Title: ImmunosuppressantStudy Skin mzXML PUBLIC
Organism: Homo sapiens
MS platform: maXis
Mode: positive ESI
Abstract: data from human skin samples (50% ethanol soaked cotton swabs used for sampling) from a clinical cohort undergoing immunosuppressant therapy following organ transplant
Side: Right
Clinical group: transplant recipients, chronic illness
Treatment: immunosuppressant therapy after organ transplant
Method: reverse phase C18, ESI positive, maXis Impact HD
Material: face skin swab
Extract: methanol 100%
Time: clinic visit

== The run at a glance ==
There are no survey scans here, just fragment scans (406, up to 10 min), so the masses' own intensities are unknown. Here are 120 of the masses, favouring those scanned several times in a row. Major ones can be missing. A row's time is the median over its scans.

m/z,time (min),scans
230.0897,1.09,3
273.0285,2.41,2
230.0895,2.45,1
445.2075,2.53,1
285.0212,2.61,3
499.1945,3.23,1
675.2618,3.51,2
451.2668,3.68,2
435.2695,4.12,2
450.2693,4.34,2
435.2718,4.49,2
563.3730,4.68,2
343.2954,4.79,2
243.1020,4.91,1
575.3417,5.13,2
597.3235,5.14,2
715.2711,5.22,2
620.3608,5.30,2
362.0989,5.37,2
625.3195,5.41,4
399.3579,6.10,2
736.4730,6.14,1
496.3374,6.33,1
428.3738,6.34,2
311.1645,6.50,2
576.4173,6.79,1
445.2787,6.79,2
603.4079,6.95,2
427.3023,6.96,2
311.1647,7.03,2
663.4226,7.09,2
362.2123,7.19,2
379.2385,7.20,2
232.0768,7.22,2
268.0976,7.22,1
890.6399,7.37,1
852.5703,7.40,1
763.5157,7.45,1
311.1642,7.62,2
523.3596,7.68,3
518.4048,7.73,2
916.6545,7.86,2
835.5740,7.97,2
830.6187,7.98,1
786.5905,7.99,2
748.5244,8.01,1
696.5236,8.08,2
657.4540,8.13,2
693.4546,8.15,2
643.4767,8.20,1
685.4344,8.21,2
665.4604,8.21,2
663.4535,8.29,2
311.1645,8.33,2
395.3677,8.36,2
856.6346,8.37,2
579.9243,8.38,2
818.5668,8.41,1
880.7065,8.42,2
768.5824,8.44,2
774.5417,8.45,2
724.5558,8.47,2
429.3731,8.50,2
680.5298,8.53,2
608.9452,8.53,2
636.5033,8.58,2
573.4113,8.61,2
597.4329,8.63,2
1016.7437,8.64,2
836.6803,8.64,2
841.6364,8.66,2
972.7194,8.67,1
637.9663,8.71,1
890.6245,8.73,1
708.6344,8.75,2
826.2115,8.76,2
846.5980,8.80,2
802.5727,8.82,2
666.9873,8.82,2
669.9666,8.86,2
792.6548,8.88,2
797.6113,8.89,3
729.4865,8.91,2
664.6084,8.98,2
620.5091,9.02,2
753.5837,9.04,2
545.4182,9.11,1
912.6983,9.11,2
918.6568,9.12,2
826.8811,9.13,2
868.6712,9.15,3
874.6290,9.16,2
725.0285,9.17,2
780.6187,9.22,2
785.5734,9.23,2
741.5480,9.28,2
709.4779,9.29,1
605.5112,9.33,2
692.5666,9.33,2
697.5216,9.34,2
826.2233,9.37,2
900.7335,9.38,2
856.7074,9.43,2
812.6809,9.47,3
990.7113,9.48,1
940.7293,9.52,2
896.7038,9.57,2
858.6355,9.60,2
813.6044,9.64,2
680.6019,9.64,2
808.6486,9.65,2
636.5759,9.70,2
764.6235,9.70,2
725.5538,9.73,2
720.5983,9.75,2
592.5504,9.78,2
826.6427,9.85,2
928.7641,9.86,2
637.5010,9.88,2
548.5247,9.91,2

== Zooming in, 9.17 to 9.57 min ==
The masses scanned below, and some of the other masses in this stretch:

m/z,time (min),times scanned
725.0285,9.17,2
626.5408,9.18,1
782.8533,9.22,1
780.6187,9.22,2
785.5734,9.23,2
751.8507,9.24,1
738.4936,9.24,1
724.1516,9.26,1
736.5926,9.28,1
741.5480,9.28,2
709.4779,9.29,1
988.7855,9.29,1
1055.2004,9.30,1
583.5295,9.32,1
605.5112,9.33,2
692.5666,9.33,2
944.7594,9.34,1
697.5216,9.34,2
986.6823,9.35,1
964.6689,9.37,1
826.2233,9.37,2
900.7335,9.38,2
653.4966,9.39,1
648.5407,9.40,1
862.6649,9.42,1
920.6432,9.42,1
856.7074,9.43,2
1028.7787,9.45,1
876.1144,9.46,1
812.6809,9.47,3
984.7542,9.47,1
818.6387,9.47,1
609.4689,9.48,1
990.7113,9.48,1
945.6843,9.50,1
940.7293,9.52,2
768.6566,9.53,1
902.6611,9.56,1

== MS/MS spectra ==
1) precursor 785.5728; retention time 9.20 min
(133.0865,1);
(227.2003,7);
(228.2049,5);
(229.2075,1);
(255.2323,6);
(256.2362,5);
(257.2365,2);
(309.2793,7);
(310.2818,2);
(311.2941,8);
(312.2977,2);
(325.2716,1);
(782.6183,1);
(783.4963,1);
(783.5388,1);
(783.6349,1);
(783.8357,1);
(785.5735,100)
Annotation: Likely formula C42H82O11 ([M+Na]+, ion C42H82NaO11+). Likely class: Glycerolipids. Another ion of the same compound would help confirm this.

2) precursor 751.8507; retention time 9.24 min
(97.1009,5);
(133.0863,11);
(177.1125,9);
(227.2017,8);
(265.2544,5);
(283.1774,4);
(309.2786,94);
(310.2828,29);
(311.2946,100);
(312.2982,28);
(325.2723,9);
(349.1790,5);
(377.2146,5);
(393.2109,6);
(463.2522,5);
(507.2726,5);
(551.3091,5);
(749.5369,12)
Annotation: Fragments with one fitting formula: 133.0863 C6H13O3+, 97.1009 C7H13+.

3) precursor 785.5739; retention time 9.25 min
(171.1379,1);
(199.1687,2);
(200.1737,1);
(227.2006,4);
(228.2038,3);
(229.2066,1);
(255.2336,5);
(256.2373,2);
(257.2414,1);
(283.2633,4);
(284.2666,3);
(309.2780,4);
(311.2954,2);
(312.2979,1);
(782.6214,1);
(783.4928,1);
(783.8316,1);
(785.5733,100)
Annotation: Composition C42H82NaO11+; not identified further. Another ion of the same compound would help confirm this.

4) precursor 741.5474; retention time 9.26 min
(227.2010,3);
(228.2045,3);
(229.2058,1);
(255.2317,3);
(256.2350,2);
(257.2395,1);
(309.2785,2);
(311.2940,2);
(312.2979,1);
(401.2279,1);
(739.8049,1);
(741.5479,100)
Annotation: Likely formula C40H78O10 ([M+Na]+, ion C40H78NaO10+). Likely class: Glycerolipids. Another ion of the same compound would help confirm this.

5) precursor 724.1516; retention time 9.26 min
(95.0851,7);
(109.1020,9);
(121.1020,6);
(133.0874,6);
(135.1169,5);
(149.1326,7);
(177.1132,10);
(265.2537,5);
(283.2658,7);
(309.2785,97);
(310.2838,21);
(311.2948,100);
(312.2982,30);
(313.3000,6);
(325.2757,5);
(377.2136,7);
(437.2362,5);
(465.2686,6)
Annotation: Fragments with one fitting formula: 149.1326 C11H17+, 135.1169 C10H15+, 121.1020 C9H13+, 109.1020 C8H13+, 95.0851 C7H11+.

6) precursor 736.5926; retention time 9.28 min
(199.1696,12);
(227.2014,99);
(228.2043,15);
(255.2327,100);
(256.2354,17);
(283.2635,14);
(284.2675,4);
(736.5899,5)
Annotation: Elutes with scan 4, and the two masses fit one molecule, C40H78O10, as [M+Na]+ there and [M+NH4]+ here. So this ion is probably C40H82NO10+.
Ranked candidates for C40H78O10 [M+NH4]+: CCCCCCCCCCCCCC(=O)OCCOCCOCCOCCOCCOCCOCCOC(=O)CCCCCCCCCCC (in silico) (15%); none of these (85%)

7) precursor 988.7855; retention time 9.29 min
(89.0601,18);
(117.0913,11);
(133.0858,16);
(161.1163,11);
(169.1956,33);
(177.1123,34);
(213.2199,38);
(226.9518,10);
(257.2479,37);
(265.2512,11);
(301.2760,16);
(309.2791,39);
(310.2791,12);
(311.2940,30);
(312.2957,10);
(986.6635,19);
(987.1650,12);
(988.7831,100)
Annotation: Fragments with one fitting formula: 169.1956 C12H25+, 89.0601 C4H9O2+. Often a marker: 89.0601 (polyethylene glycol unit); isomers are possible.

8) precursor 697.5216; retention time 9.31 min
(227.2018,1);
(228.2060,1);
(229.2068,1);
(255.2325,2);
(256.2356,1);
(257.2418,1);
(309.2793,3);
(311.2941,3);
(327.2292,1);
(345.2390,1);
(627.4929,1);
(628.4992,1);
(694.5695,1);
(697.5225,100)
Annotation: Likely formula C38H74O9 ([M+Na]+, ion C38H74NaO9+). Another ion of the same compound would help confirm this.

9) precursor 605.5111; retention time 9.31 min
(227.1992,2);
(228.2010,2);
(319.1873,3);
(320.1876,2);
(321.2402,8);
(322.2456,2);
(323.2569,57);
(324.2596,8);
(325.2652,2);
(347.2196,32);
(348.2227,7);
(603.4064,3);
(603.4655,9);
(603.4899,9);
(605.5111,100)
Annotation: Likely formula C36H70O5 ([M+Na]+, ion C36H70NaO5+). Another ion of the same compound would help confirm this.

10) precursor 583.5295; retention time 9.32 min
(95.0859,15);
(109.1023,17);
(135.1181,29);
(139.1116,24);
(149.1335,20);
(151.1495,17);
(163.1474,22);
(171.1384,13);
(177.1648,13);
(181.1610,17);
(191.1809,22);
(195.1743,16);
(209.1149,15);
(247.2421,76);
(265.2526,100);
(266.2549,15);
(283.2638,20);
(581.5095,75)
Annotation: Appears at about the same time as scan 9, and together they fit one molecule, C36H70O5, as [M+Na]+ there and [M+H]+ here. The ion is then C36H71O5+.
Ranked candidates for C36H70O5 [M+H]+: 12-(12-hydroxyoctadecanoyloxy)octadecanoic acid, CCCCCCC(O)CCCCCCCCCCC(=O)OC(CCCCCC)CCCCCCCCCCC(=O)O (15%); 12-(7-hydroxyoctadecanoyloxy)octadecanoic acid, CCCCCCCCCCCC(O)CCCCCC(=O)OC(CCCCCC)CCCCCCCCCCC(=O)O (8%); 8-hydroxyoctadecanoyl 8-hydroxyoctadecanoate, CCCCCCCCCCC(O)CCCCCCC(=O)OC(=O)CCCCCCC(O)CCCCCCCCCC (5%); none of these (72%)

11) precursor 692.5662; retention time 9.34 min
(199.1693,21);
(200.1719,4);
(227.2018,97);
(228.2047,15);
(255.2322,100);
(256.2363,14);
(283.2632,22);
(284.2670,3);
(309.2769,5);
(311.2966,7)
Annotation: Appears at about the same time as scan 8, and the two masses fit one molecule, C38H74O9, as [M+Na]+ there and [M+NH4]+ here. That would make the ion C38H78NO9+.
Ranked candidates for C38H74O9 [M+NH4]+: CCCCCCCCCCCCCC(=O)OCCOCCOCCOCCOCCOCCOC(=O)CCCCCCCCCCC (in silico) (22%); none of these (78%)

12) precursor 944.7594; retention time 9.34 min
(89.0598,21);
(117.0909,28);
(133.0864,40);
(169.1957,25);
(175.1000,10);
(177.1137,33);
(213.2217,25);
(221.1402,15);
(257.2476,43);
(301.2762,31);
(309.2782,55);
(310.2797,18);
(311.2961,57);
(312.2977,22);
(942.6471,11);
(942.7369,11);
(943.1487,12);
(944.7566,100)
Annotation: Fragments with one fitting formula: 169.1957 C12H25+, 133.0864 C6H13O3+, 89.0598 C4H9O2+. Often a marker: 133.0864 (polyethylene glycol unit), 89.0598 (polyethylene glycol unit); isomers are possible.

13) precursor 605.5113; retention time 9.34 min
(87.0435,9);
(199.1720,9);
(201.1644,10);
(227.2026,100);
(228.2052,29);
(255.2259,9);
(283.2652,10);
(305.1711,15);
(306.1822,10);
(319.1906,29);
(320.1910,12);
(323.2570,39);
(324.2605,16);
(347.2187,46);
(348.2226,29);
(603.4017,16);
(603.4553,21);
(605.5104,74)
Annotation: Composition C36H70NaO5+; not identified further. Another ion of the same compound would help confirm this.

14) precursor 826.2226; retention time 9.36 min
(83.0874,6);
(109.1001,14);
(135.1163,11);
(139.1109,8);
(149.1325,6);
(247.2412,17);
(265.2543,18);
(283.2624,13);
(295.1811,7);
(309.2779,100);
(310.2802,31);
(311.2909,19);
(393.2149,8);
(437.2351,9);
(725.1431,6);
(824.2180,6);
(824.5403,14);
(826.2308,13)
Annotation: Fragments with one fitting formula: 149.1325 C11H17+, 135.1163 C10H15+.

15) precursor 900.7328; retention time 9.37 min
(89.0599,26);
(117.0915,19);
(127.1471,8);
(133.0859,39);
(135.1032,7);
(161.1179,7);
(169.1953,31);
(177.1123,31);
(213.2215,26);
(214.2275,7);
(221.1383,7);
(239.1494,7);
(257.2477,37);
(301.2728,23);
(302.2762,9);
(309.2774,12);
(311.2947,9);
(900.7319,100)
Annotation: Fragments with one fitting formula: 169.1953 C12H25+, 161.1179 C8H17O3+, 117.0915 C6H13O2+, 89.0599 C4H9O2+. Often a marker: 89.0599 (polyethylene glycol unit); isomers are possible.

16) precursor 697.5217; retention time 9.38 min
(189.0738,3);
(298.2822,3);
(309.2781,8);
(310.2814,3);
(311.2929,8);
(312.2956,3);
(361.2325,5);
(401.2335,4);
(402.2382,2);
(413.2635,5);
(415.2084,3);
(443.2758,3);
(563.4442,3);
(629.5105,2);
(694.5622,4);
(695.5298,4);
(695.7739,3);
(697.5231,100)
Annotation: Best ion formula, uncertain: C38H74NaO9+. Another ion of the same compound would help confirm this.

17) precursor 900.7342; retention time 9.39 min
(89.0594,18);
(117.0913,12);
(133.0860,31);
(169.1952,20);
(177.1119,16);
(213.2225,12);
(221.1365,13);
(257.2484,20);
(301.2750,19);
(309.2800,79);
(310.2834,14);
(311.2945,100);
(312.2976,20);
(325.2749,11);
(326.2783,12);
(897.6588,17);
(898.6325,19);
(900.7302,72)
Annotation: Fragments with one fitting formula: 169.1952 C12H25+, 89.0594 C4H9O2+. Often a marker: 89.0594 (polyethylene glycol unit); isomers are possible.

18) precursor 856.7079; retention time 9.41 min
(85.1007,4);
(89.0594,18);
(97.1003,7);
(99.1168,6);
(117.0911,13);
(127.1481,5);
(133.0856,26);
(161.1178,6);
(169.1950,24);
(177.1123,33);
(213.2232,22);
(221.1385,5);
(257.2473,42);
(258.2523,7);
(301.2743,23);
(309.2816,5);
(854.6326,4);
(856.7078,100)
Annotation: Assigned product ions: 301.2743 C18H37O3+, 257.2473 C16H33O2+, 169.1950 C12H25+, 117.0911 C6H13O2+, 99.1168 C7H15+, 97.1003 C7H13+. Likely formula C46H94O12 ([M+NH4]+, ion C46H98NO12+).

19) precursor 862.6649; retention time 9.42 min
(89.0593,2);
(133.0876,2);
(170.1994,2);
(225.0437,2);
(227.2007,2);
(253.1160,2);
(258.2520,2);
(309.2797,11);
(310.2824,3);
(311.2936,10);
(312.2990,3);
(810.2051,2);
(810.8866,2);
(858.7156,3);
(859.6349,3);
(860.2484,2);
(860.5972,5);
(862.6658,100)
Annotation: Fragments with one fitting formula: 89.0593 C4H9O2+. Often a marker: 89.0593 (polyethylene glycol unit); isomers are possible.

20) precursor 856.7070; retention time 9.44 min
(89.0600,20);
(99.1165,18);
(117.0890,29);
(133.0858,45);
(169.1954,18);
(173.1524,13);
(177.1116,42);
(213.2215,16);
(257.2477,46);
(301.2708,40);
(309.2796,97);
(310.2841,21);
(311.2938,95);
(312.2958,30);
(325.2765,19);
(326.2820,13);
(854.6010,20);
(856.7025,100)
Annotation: Likely formula C46H94O12 ([M+NH4]+, ion C46H98NO12+). This scan alone may not settle the call.

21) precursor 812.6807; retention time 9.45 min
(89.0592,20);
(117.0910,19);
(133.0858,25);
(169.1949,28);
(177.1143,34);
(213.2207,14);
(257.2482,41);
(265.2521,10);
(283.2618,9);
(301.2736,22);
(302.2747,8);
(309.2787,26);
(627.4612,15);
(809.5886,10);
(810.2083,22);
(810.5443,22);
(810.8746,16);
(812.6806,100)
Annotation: Composition C44H94NO11+; not identified further.

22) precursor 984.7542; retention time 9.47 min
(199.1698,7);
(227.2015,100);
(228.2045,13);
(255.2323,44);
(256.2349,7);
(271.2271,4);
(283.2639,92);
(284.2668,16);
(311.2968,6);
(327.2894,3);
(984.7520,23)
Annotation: [M+NH4]+ of C52H102O15; a weak lead is CCCCCCCCCCCCCCCC(=O)OCCOCCOCCOCCOCCOCCOCCOCCOCCOCCOCCOCCOC(=O)CCCCCCCCCCC or something close to it. Likely class: Glycerolipids.

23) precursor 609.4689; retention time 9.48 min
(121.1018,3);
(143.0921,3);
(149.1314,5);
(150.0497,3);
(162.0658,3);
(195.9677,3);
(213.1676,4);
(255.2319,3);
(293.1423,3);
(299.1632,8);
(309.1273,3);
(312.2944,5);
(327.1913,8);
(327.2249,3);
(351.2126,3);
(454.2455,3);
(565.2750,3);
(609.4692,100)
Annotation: Fragments with one fitting formula: 143.0921 C5H11N4O+, 121.1018 C9H13+.

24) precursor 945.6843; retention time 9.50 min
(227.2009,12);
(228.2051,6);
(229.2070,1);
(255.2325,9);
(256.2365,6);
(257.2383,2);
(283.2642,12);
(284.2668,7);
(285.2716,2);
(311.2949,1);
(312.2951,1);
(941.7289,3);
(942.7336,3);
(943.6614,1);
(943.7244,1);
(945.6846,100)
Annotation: [M+Na]+ of C50H98O14; a weak lead is CCCCCCCCCCCCCCCC(=O)OCCOCCOCCOCCOCCOCCOCCOCCOCCOCCOCCOC(=O)CCCCCCCCCCC or something close to it. Likely class: Glycerolipids. Another ion of the same compound would help confirm this.

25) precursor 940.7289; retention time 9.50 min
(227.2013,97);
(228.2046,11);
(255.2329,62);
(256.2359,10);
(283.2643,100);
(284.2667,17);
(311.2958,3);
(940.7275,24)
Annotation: Comes out with scan 24, and the two masses fit one molecule, C50H98O14, as [M+Na]+ there and [M+NH4]+ here. [M+NH4]+ of C50H98O14; a weak lead is CCCCCCCCCCCCCCCC(=O)OCCOCCOCCOCCOCCOCCOCCOCCOCCOCCOCCOC(=O)CCCCCCCCCCC or something close to it. Likely class: Glycerolipids.

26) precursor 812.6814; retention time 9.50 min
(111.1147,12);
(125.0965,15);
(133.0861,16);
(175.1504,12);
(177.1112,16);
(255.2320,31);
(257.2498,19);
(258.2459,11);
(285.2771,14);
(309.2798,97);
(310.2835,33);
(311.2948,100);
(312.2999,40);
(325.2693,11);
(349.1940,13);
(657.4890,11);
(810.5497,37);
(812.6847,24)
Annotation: Likely formula C44H90O11 ([M+NH4]+, ion C44H94NO11+). This scan alone may not settle the call.
Ranked candidates for C44H90O11 [M+NH4]+: CCCCCCCCCCCCOCCOCCOCCOCCOCCOCCOCCOCCOCCOCCOCCCCCCCCCCCC (39%); none of these (61%)

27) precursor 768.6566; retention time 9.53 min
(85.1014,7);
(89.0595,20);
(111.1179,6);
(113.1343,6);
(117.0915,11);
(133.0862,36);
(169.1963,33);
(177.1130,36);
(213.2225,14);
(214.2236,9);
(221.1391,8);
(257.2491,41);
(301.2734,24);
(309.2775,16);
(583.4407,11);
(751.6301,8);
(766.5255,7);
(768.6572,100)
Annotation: Likely formula C42H86O10 ([M+NH4]+, ion C42H90NO10+). Likely class: Organooxygen compounds.
Ranked candidates for C42H86O10 [M+NH4]+: CCCCCCCCCCCCOCCOCCOCCOCCOCCOCCOCCOCCOCCOCCCCCCCCCCCC (48%); CCCCCCCCCCCCCCCCCCCCCCCCOCCOCCOCCOCCOCCOCCOCCOCCOCCO (5%); none of these (47%)

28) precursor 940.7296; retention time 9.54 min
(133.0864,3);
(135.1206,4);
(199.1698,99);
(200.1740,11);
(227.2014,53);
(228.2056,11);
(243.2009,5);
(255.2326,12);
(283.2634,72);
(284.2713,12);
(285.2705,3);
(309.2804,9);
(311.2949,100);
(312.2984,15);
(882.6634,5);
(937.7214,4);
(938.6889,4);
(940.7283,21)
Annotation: Comes out with scan 24, and together they fit one molecule, C50H98O14, as [M+Na]+ there and [M+NH4]+ here. Going by this scan only: [M+NH4]+ of C50H98O14; a weak lead is CCCCCCCCCCCCCCCCCC(=O)OCCOCCOCCOCCOCCOCCOCCOCCOCCOCCOCCOC(=O)CCCCCCCCC or something close to it. Likely class: Glycerolipids.

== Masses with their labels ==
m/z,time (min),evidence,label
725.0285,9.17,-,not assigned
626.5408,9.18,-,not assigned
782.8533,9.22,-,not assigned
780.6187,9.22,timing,probably [M+NH4]+ of the molecule that gives 785.5734 (C42H82O11)
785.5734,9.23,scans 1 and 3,probably C42H82O11 [M+Na]+
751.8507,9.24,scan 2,not assigned
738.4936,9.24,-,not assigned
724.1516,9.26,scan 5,not assigned
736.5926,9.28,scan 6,probably C40H78O10 [M+NH4]+
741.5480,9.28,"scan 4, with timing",probably [M+Na]+ of the molecule that gives 736.5926 (C40H78O10)
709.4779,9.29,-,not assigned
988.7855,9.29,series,"probably an ethoxylated polymer, in a series with steps of C2H4O"
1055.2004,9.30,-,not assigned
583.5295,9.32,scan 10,probably C36H70O5 [M+H]+
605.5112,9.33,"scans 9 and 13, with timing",probably [M+Na]+ of the molecule that gives 583.5295 (C36H70O5)
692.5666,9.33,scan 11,probably C38H74O9 [M+NH4]+
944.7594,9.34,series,"probably an ethoxylated polymer, in a series with steps of C2H4O"
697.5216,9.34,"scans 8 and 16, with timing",probably [M+Na]+ of the molecule that gives 692.5666 (C38H74O9)
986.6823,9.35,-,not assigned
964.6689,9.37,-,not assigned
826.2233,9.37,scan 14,not assigned
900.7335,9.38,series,"probably an ethoxylated polymer, in a series with steps of C2H4O"
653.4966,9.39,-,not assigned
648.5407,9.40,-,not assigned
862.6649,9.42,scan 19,not assigned
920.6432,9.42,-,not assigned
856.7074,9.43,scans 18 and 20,"probably C46H94O12 [M+NH4]+, in a PEG-type series, so probably a contaminant"
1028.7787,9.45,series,"probably an ethoxylated polymer, in a series with steps of C2H4O"
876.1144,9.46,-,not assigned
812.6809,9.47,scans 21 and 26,"probably C44H90O11 [M+NH4]+, in a PEG-type series, so probably a contaminant"
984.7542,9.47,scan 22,"tentatively CCCCCCCCCCCCCCCC(=O)OCCOCCOCCOCCOCCOCCOCCOCCOCCOCCOCCOCCOC(=O)CCCCCCCCCCC or an isomer, C52H102O15 [M+NH4]+, usually a lab contaminant"
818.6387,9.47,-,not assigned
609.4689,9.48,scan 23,not assigned
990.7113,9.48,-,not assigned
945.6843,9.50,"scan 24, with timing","probably [M+Na]+ of the molecule that gives 940.7293 (C50H98O14), usually a lab contaminant"
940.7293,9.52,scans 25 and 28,"tentatively CCCCCCCCCCCCCCCC(=O)OCCOCCOCCOCCOCCOCCOCCOCCOCCOCCOCCOC(=O)CCCCCCCCCCC or an isomer, C50H98O14 [M+NH4]+, usually a lab contaminant"
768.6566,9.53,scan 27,"probably C42H86O10 [M+NH4]+, in a PEG-type series, so probably a contaminant"
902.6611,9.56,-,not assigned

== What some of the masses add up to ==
- At 9.23 min, 2 masses probably come from one molecule, C42H82O11: 785.5734 [M+Na]+ and 780.6187 [M+NH4]+.
- At 9.28 min, 2 masses probably come from one molecule, C40H78O10: 736.5926 [M+NH4]+ and 741.5480 [M+Na]+.
- At 9.32 min, 2 masses probably come from one molecule, C36H70O5: 583.5295 [M+H]+ and 605.5112 [M+Na]+.
- At 9.33 min, 2 masses probably come from one molecule, C38H74O9: 692.5666 [M+NH4]+ and 697.5216 [M+Na]+.
- At 9.52 min, 2 masses probably come from one molecule, tentatively CCCCCCCCCCCCCCCC(=O)OCCOCCOCCOCCOCCOCCOCCOCCOCCOCCOCCOC(=O)CCCCCCCCCCC or an isomer (C50H98O14), usually a lab contaminant: 940.7293 [M+NH4]+ and 945.6843 [M+Na]+.